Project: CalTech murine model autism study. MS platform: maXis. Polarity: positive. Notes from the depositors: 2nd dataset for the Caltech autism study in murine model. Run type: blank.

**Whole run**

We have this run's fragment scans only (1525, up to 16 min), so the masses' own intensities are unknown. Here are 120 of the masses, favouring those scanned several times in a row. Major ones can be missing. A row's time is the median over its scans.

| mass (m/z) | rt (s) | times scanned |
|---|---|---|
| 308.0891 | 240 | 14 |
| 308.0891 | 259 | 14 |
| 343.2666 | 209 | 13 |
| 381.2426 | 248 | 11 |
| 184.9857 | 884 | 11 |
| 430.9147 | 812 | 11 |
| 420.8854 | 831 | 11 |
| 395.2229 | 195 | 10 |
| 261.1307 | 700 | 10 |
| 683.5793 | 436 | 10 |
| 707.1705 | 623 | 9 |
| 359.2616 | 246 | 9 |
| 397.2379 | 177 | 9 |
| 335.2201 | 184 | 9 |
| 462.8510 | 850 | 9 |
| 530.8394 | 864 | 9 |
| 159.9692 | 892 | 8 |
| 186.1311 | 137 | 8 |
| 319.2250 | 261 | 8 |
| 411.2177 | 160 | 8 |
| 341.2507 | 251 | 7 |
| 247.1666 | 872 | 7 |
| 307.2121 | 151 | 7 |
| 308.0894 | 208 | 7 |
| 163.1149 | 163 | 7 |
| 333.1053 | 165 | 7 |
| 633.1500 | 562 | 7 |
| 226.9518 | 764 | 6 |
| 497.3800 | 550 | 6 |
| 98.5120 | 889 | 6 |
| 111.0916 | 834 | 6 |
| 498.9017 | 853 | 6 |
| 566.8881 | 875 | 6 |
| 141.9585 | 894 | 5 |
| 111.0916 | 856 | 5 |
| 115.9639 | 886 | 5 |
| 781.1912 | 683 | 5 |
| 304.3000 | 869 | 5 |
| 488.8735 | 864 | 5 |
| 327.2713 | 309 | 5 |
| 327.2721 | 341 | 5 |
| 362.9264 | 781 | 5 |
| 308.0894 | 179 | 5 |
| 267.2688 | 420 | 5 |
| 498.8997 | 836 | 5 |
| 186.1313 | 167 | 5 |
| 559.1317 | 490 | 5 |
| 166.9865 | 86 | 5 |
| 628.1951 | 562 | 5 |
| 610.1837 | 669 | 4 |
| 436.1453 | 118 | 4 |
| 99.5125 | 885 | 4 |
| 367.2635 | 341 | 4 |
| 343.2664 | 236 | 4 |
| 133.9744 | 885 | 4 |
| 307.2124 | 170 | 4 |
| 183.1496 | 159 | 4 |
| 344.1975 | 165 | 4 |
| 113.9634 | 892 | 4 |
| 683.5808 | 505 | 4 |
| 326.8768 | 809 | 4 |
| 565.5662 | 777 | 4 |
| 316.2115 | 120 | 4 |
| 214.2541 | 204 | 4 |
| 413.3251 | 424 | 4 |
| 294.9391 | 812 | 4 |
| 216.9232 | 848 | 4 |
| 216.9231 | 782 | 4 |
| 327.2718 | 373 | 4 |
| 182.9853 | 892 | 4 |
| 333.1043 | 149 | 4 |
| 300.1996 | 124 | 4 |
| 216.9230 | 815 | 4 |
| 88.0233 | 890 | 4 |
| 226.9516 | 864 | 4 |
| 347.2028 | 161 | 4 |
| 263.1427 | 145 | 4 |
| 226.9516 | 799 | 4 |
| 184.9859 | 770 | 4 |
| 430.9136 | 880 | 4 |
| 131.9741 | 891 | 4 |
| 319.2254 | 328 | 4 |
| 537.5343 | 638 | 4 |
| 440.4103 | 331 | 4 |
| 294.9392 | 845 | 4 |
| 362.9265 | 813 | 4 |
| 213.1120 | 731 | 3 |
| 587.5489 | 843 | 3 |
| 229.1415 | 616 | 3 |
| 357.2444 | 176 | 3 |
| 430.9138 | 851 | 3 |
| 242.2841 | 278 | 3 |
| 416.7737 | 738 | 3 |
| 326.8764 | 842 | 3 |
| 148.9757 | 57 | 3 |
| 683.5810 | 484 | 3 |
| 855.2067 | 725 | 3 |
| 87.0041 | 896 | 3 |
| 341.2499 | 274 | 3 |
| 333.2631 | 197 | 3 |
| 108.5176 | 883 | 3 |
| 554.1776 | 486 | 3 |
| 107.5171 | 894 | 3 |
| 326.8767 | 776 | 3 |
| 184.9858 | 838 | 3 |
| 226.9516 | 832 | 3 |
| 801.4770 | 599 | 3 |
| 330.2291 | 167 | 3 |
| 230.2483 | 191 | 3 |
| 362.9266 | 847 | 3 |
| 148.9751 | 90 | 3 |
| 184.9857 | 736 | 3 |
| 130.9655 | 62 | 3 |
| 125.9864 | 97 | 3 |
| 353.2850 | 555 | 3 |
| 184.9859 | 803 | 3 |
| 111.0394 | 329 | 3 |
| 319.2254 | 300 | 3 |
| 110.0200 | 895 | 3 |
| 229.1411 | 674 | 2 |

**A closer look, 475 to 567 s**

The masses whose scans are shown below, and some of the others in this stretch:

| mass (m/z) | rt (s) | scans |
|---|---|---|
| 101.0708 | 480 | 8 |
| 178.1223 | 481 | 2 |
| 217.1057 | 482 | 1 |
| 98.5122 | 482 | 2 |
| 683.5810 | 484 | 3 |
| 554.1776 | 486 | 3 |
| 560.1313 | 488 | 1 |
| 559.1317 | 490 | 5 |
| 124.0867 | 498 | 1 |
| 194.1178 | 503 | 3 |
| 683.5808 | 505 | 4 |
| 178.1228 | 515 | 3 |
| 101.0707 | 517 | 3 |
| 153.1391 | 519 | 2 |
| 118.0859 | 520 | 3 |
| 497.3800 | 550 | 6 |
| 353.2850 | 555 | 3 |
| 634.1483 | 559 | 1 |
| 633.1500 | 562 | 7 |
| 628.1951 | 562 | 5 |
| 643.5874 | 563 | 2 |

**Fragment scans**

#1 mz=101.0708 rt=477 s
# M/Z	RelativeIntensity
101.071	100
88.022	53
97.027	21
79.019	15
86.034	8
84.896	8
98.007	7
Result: Ion C4H9N2O+, likely [M+H]+ of C4H8N2O; structure open.

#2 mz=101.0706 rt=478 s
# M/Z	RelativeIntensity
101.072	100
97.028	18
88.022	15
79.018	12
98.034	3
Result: Ion C4H9N2O+, likely [M+H]+ of C4H8N2O; structure open.

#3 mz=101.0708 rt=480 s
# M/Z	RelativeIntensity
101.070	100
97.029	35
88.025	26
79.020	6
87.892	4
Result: Ion C4H9N2O+, likely [M+H]+ of C4H8N2O; structure open.

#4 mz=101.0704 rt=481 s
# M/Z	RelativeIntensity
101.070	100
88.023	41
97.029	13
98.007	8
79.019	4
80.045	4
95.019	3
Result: Ion C4H9N2O+, likely [M+H]+ of C4H8N2O; structure open.

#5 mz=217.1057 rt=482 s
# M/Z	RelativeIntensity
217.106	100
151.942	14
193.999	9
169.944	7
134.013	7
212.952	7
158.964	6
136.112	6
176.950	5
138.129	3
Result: Formula: undetermined. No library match.

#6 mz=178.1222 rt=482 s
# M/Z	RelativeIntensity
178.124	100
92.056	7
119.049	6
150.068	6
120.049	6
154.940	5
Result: Neutral losses: C3H9N to 119.049. Ion formula probably C11H16NO+.

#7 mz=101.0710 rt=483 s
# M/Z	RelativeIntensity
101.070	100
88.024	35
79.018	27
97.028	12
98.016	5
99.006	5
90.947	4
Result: Ion C4H9N2O+, likely [M+H]+ of C4H8N2O; structure open.

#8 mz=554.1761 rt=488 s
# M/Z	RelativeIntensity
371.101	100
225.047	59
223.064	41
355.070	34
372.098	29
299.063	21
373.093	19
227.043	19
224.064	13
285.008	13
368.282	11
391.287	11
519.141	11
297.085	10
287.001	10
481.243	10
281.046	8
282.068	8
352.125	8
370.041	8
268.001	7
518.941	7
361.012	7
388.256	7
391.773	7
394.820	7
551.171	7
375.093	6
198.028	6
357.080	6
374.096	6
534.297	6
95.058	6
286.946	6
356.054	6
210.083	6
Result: Reads as siloxane background ion. This scan alone may not settle the call.

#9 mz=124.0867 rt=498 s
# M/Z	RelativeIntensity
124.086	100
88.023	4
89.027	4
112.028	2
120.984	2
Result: Ion formula probably C6H10N3+.

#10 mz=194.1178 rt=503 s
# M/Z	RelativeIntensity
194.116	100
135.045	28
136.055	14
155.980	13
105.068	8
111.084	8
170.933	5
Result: Neutral losses: C3H9N to 135.045. Ion formula C11H16NO2+; adduct and structure open.

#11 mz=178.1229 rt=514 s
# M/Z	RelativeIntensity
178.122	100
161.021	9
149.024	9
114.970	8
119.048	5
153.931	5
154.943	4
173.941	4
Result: Neutral losses: C3H9N to 119.048. Ion formula C11H16NO+; adduct and structure open. This scan alone may not settle the call.

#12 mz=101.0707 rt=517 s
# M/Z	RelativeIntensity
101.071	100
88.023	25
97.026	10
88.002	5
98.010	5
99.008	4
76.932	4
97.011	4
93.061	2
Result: Ion C4H9N2O+, likely [M+H]+ of C4H8N2O; structure open.

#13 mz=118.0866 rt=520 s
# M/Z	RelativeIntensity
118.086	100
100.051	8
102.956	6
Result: Ion formula C5H12NO2+; adduct and structure open. This scan alone may not settle the call.

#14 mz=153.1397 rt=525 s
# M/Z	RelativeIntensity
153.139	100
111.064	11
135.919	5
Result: Ion formula probably C9H17N2+. This scan alone may not settle the call.

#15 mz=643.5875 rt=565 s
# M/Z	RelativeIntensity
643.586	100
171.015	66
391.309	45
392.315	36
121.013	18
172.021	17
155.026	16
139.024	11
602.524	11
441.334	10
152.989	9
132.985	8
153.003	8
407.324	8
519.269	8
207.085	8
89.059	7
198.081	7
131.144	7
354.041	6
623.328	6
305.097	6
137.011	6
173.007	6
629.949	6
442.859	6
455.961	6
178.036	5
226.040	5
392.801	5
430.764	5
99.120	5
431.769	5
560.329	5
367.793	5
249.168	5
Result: Fragments with one fitting formula: 131.144 C8H19O+, 89.059 C4H9O2+. Formula: undetermined. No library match.

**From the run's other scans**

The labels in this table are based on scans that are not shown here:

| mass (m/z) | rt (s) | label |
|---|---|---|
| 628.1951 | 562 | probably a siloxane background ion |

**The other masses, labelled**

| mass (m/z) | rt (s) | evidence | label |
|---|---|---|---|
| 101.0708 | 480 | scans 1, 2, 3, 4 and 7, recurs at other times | probably C4H8N2O [M+H]+ (perhaps background, or a peak's tail) |
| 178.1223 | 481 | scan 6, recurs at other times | tentatively C11H16NO+ (perhaps background, or a peak's tail) |
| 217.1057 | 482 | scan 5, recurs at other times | no label (perhaps background, or a peak's tail) |
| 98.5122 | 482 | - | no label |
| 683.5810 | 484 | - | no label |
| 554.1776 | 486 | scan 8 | probably a siloxane background ion |
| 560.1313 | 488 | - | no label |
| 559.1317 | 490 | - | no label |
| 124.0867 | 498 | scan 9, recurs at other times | tentatively C6H10N3+ (perhaps background, or a peak's tail) |
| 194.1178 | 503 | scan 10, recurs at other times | probably C11H16NO2+ (perhaps background, or a peak's tail) |
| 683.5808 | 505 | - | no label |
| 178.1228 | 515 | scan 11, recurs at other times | probably C11H16NO+ (perhaps background, or a peak's tail) |
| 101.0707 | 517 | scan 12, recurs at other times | probably C4H8N2O [M+H]+ (perhaps background, or a peak's tail) |
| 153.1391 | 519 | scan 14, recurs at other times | tentatively C9H17N2+ (perhaps background, or a peak's tail) |
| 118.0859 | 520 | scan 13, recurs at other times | probably C5H12NO2+ (perhaps background, or a peak's tail) |
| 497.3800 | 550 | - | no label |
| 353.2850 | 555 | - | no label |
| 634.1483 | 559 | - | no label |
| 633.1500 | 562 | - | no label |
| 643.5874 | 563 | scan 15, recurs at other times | no label (perhaps background, or a peak's tail) |